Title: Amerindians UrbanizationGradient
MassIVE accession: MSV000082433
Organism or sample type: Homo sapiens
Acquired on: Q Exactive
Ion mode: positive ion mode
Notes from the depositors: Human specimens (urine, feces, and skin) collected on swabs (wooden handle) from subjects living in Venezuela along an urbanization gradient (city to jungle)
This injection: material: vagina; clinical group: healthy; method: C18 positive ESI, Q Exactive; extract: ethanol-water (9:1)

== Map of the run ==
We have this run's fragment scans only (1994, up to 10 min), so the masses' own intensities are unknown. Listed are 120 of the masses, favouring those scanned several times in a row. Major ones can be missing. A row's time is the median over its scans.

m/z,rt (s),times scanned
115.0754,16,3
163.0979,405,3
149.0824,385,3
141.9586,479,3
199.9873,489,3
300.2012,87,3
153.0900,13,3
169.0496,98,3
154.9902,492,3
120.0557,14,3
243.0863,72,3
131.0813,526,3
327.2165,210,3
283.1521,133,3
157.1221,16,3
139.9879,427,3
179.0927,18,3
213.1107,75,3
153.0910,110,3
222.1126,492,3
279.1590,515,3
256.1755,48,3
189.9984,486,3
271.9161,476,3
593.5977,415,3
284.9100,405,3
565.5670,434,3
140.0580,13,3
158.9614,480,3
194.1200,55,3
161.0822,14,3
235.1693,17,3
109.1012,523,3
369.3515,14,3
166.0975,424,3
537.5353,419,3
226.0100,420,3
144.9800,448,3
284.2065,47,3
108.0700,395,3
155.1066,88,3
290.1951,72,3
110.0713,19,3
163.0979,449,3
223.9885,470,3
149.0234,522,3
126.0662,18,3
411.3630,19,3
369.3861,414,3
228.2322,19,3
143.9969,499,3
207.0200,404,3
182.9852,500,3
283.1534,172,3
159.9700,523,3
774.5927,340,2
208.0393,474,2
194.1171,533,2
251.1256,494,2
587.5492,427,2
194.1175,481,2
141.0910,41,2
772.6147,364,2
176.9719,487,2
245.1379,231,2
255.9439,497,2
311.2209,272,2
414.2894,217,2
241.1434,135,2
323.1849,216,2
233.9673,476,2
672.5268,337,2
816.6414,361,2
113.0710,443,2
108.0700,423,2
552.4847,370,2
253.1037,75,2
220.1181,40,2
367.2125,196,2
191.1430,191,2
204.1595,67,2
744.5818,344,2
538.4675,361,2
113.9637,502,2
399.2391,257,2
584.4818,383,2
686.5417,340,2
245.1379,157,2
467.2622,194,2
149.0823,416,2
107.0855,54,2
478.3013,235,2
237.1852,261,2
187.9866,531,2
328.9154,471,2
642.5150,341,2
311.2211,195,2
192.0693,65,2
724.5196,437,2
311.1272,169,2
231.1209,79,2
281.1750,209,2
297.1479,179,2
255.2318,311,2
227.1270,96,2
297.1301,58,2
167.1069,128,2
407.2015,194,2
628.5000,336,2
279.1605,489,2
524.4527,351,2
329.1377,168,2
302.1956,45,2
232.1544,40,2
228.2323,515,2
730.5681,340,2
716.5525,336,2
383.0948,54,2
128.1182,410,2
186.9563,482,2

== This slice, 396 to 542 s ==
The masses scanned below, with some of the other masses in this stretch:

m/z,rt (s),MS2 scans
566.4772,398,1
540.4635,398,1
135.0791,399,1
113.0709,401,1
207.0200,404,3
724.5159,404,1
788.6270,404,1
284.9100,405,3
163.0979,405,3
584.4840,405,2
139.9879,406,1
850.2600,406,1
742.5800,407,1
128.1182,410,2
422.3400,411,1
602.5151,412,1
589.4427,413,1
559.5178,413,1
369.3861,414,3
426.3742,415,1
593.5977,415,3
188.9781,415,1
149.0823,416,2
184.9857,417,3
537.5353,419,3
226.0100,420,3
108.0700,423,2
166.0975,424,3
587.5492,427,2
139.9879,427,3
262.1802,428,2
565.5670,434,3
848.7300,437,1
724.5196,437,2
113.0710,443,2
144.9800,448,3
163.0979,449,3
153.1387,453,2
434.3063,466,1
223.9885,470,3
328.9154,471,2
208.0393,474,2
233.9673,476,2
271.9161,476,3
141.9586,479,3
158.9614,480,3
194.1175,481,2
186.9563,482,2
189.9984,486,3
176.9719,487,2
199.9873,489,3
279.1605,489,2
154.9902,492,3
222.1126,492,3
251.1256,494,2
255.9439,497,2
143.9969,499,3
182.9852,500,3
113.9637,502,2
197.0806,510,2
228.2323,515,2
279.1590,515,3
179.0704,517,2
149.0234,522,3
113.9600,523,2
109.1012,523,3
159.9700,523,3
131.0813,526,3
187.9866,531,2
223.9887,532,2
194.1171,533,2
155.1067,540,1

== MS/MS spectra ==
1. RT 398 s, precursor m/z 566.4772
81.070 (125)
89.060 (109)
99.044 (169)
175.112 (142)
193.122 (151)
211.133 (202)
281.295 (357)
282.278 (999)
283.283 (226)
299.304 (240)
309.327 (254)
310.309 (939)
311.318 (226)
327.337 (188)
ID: Best ion formula, uncertain: C34H64NO5+. The call may need more than this one scan.

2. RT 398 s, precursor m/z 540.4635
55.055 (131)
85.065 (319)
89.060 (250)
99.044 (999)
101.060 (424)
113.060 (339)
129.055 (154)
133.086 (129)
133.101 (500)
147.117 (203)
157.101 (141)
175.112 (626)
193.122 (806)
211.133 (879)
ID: Best ion formula, uncertain: C32H62NO5+.
Fragment ions: 55.055 C4H7+ | 85.065 C5H9O+ | 99.044 C5H7O2+ | 101.060 C5H9O2+ | 113.060 C6H9O2+ | 129.055 C6H9O3+ | 133.101 C10H13+ | 147.117 C11H15+ | 157.101 C12H13+ | 175.112 C12H15O+ | 193.122 C12H17O2+ | 211.133 C12H19O3+

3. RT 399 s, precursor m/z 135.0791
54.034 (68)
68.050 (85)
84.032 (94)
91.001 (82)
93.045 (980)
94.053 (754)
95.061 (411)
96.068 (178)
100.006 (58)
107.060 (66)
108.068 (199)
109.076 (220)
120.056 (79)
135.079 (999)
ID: Precursor loses HCN to 108.068. Fragments with one fitting formula: 107.060 C6H7N2+, 95.061 C5H7N2+, 93.045 C5H5N2+, 68.050 C4H6N+.

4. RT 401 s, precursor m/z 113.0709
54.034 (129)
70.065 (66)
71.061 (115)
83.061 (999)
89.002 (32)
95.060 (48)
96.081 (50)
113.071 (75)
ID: C5H9N2O+; most likely C5H8N2O as [M+H]+. No structure assigned.
Fragment ions: 54.034 C3H4N+ (loss of C2H5NO) | 70.065 C4H8N+ (loss of HNCO) | 71.061 C3H7N2+ (loss of C2H2O) | 83.061 C4H7N2+ (loss of CH2O) | 95.060 C5H7N2+ (loss of H2O) | 113.071 C5H9N2O+ precursor

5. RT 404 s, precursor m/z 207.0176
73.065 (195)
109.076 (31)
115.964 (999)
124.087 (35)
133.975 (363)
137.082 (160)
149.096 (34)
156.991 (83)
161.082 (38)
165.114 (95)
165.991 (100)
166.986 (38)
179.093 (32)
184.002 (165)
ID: Likely inorganic or metal-containing ion. This scan alone may not settle the call.

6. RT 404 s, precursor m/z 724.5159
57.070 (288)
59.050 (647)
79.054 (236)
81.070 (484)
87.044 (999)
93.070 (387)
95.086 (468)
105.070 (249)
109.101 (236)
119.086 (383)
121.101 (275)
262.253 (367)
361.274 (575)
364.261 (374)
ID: Fragments with one fitting formula: 121.101 C9H13+, 119.086 C9H11+, 109.101 C8H13+, 105.070 C8H9+, 95.086 C7H11+, 93.070 C7H9+, 87.044 C4H7O2+, 81.070 C6H9+, 79.054 C6H7+, 59.050 C3H7O+, 57.070 C4H9+. Ranked ion formulas (unconfirmed): C44H70NO7+ 0.35.

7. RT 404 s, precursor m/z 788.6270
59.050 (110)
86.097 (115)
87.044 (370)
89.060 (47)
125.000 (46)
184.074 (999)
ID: Fragments with one fitting formula: 87.044 C4H7O2+, 86.097 C5H12N+, 59.050 C3H7O+.

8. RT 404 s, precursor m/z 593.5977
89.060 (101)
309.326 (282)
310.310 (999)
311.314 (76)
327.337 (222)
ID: [M+H]+ of C38H76N2O2; probably CCCCCCCCCCCCCCCCCC(=O)NCCNC(=O)CCCCCCCCCCCCCCCCC or a near isomer. Class: Fatty Acyls.
Fragment ions: 309.326 C20H41N2+ | 310.310 C20H40NO+ | 327.337 C20H43N2O+

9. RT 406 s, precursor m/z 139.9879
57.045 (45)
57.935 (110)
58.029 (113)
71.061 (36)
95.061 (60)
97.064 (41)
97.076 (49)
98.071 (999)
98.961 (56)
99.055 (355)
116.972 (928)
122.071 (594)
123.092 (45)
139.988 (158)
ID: Likely inorganic or metal-containing ion. This scan alone may not settle the call.

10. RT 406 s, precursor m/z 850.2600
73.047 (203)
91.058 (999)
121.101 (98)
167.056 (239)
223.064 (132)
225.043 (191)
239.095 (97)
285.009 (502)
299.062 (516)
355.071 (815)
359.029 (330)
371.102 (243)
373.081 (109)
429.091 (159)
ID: Likely siloxane background ion.

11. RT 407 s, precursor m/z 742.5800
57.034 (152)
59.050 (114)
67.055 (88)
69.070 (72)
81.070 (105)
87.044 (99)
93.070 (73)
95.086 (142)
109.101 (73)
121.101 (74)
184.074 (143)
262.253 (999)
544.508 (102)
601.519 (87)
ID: Probably HexCer 36:2;O3, C42H79NO9, as [M+H]+.
Fragment ions: 57.034 C3H5O+ | 59.050 C3H7O+ | 67.055 C5H7+ | 69.070 C5H9+ | 81.070 C6H9+ | 87.044 C4H7O2+ | 93.070 C7H9+ | 95.086 C7H11+ | 109.101 C8H13+ | 121.101 C9H13+ | 262.253 C18H32N+ | 544.508 C36H66NO2+ (loss of C6H14O7) | 601.519 C39H69O4+

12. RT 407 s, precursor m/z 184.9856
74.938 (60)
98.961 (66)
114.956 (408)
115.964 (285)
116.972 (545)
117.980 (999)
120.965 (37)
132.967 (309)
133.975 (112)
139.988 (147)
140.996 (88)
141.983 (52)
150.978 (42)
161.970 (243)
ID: Likely inorganic or metal-containing ion.

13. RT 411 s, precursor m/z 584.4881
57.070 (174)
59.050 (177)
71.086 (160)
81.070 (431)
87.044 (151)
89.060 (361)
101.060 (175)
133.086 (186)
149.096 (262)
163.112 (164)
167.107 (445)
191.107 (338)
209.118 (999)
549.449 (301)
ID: Precursor loses H2O + NH3 to 549.449. Fragments with one fitting formula: 133.086 C6H13O3+, 101.060 C5H9O2+, 89.060 C4H9O2+, 87.044 C4H7O2+, 81.070 C6H9+, 71.086 C5H11+, 59.050 C3H7O+, 57.070 C4H9+. Possible markers: 133.086 (polyethylene glycol unit), 89.060 (polyethylene glycol unit).

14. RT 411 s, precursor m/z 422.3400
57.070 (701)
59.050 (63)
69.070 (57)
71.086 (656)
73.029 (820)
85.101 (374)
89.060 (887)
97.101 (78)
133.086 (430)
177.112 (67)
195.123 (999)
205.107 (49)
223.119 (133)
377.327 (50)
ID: Fragments with one fitting formula: 97.101 C7H13+, 89.060 C4H9O2+, 85.101 C6H13+, 73.029 C3H5O2+, 71.086 C5H11+, 69.070 C5H9+, 59.050 C3H7O+, 57.070 C4H9+. Possible markers: 89.060 (polyethylene glycol unit).

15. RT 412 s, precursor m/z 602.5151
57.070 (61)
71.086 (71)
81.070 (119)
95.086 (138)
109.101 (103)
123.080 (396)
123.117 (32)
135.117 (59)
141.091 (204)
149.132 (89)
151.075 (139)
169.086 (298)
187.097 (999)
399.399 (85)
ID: C38H68NO4+; most likely C38H64O4 as [M+NH4]+. No structure assigned.
Fragment ions: 57.070 C4H9+ | 71.086 C5H11+ | 81.070 C6H9+ | 95.086 C7H11+ | 109.101 C8H13+ | 135.117 C10H15+ | 141.091 C8H13O2+ | 149.132 C11H17+ | 151.075 C9H11O2+ | 169.086 C9H13O3+ | 187.097 C9H15O4+ | 399.399 C29H51+

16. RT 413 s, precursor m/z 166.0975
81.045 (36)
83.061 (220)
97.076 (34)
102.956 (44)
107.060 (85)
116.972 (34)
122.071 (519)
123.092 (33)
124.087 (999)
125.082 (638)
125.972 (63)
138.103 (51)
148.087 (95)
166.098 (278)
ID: C8H12N3O+; most likely C8H11N3O as [M+H]+. No structure assigned.
Ranked candidates for C8H11N3O [M+H]+: N-[(2-methylpyrimidin-4-yl)methyl]acetamide, CC(=O)NCc1ccnc(C)n1 (5%) | CC(=O)Cc1cnc(C)nc1N (in silico) (5%) | Cc1ncc(CCC=O)c(N)n1 (in silico) (3%) | other (87%)
Fragment ions: 83.061 C4H7N2+ (loss of C4H5NO) | 107.060 C6H7N2+ (loss of C2H5NO) | 122.071 C6H8N3+ (loss of C2H4O) | 124.087 C6H10N3+ (loss of C2H2O) | 138.103 C7H12N3+ (loss of CO) | 148.087 C8H10N3+ (loss of H2O) | 166.098 C8H12N3O+ precursor

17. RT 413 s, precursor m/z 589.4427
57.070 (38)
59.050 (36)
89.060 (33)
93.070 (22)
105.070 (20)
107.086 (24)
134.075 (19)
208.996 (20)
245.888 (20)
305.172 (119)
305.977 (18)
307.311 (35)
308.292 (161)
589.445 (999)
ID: Best ion formula, uncertain: C31H61N2O8+.
Fragment ions: 57.070 C4H9+ | 59.050 C3H7O+ | 93.070 C7H9+ | 105.070 C8H9+ | 107.086 C8H11+ | 305.172 C13H25N2O6+ | 307.311 C20H39N2+ | 589.445 C31H61N2O8+ precursor

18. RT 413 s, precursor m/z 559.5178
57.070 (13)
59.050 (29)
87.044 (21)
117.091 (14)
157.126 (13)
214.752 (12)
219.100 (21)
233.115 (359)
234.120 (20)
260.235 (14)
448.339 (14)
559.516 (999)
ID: Best ion formula, uncertain: C34H68N2NaO2+. This ion alone may not settle the call.

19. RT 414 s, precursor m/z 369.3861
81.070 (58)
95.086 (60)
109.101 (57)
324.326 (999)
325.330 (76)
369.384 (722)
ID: [M+H]+ of C23H48N2O; probably Stearamidopropyl dimethylamine, CCCCCCCCCCCCCCCCCC(=O)NCCCN(C)C or a near isomer. Class: Fatty Acyls.
Fragment ions: 81.070 C6H9+ | 95.086 C7H11+ | 109.101 C8H13+ | 324.326 C21H42NO+ (loss of C2H7N) | 369.384 C23H49N2O+ precursor

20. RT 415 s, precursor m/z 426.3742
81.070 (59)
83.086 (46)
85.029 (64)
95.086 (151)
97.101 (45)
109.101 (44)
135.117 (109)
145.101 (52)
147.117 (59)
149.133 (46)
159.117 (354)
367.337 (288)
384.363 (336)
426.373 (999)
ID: Best ion formula, uncertain: C29H48NO+. Class: Steroids and steroid derivatives.
Ranked candidates: CC(=O)NC1CCC2(C)C(=CC=C3C2CCC2(C)C3CCC2C(C)CCCC(C)C)C1 as [M+H]+ (7%) | CC(=O)NC1CC2C3CCC(C(C)CCCC(C)C)C3(C)CCC2C2(C)CCC(O)CC12O as [M+H-2H2O]+ (4%) | other (89%)
Fragment ions: 81.070 C6H9+ | 83.086 C6H11+ | 95.086 C7H11+ | 97.101 C7H13+ | 109.101 C8H13+ | 135.117 C10H15+ | 145.101 C11H13+ | 147.117 C11H15+ | 149.133 C11H17+ | 159.117 C12H15+ | 367.337 C27H43+ (loss of C2H5NO) | 384.363 C27H46N+ (loss of C2H2O) | 426.373 C29H48NO+ precursor

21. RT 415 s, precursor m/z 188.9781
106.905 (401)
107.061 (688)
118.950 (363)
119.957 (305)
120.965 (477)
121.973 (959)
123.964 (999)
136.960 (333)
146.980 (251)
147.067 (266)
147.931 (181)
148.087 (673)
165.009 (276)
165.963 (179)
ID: Likely inorganic or metal-containing ion.

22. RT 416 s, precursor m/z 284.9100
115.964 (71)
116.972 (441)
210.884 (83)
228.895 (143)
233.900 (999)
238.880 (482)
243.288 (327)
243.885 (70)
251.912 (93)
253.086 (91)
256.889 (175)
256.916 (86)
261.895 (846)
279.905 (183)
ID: Likely inorganic or metal-containing ion.

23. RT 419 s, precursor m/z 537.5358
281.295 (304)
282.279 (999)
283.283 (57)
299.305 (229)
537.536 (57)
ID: Tentatively N-[2-(hexadecanoylamino)ethyl]hexadecanamide, CCCCCCCCCCCCCCCC(=O)NCCNC(=O)CCCCCCCCCCCCCCC or a related isomer (C34H68N2O2, [M+H]+). Class: Fatty Acyls.
Fragment ions: 281.295 C18H37N2+ | 282.279 C18H36NO+ | 299.305 C18H39N2O+ | 537.536 C34H69N2O2+ precursor

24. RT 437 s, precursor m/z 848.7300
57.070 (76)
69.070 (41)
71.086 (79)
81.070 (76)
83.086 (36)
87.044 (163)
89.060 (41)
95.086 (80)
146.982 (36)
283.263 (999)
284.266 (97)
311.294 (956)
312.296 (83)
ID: Fragments with one fitting formula: 95.086 C7H11+, 87.044 C4H7O2+, 81.070 C6H9+, 71.086 C5H11+, 57.070 C4H9+.

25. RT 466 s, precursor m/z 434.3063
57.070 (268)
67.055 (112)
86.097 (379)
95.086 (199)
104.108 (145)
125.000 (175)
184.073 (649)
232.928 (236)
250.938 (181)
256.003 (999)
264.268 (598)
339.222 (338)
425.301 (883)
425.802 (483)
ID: Fragments with one fitting formula: 104.108 C5H14NO+, 95.086 C7H11+, 86.097 C5H12N+, 67.055 C5H7+, 57.070 C4H9+.

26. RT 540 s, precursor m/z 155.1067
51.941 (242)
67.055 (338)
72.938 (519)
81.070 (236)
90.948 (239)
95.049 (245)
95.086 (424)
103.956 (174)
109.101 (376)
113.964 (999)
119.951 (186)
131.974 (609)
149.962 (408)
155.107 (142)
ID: C9H15O2+; most likely C9H14O2 as [M+H]+. No structure assigned. Much of the strong signal is not assigned to this ion.

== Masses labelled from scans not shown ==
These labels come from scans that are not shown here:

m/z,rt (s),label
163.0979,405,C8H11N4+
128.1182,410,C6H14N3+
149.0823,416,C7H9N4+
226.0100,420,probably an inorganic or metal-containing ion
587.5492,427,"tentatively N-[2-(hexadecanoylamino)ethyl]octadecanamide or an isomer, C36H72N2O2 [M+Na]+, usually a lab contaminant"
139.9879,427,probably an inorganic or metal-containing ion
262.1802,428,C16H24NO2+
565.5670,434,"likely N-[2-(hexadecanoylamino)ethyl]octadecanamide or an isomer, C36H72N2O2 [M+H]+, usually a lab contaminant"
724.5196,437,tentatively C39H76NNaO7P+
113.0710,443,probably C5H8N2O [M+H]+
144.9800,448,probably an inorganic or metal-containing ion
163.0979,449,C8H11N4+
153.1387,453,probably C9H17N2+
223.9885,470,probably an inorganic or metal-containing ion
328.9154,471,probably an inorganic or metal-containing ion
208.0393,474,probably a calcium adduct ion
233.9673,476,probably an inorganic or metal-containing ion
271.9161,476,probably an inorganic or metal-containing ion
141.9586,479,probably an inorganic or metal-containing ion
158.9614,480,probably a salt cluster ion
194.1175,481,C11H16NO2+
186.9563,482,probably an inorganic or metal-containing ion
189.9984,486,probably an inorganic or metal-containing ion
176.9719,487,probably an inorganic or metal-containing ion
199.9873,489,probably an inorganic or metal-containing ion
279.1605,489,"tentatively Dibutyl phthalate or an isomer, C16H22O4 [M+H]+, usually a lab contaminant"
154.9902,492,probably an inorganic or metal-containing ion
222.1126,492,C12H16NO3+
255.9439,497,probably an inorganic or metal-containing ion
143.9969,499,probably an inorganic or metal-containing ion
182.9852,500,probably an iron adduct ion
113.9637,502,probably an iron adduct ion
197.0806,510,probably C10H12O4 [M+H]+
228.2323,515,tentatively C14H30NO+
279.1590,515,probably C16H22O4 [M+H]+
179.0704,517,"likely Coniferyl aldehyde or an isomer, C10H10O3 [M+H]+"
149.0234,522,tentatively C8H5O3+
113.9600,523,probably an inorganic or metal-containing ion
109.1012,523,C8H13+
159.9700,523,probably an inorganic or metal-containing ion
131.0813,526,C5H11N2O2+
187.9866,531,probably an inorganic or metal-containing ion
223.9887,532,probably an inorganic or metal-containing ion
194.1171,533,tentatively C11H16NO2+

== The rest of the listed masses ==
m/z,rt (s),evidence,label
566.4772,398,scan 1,tentatively C34H64NO5+
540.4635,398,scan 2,tentatively C32H62NO5+
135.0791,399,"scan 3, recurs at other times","unassigned (perhaps background, or a peak's tail)"
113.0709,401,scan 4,probably C5H8N2O [M+H]+
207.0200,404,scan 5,probably an inorganic or metal-containing ion
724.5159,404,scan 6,unassigned
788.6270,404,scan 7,unassigned
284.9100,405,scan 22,probably an inorganic or metal-containing ion
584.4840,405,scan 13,unassigned
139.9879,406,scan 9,probably an inorganic or metal-containing ion
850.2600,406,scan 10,probably a siloxane background ion
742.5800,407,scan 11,"likely HexCer 36:2;O3, C42H79NO9 [M+H]+"
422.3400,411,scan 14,unassigned
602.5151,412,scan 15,probably C38H64O4 [M+NH4]+
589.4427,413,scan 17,tentatively C31H61N2O8+
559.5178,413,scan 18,tentatively C34H68N2NaO2+
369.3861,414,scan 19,"likely Stearamidopropyl dimethylamine or an isomer, C23H48N2O [M+H]+, usually a lab contaminant"
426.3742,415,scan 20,tentatively C29H48NO+
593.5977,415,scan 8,"likely CCCCCCCCCCCCCCCCCC(=O)NCCNC(=O)CCCCCCCCCCCCCCCCC or an isomer, C38H76N2O2 [M+H]+, usually a lab contaminant"
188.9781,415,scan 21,probably an inorganic or metal-containing ion
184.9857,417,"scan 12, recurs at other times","probably an inorganic or metal-containing ion (perhaps background, or a peak's tail)"
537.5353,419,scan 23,"tentatively N-[2-(hexadecanoylamino)ethyl]hexadecanamide or an isomer, C34H68N2O2 [M+H]+, usually a lab contaminant"
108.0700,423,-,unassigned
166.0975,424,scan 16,probably C8H11N3O [M+H]+
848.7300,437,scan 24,unassigned
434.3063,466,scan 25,unassigned
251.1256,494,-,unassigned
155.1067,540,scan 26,probably C9H14O2 [M+H]+ (the spectrum may be mixed)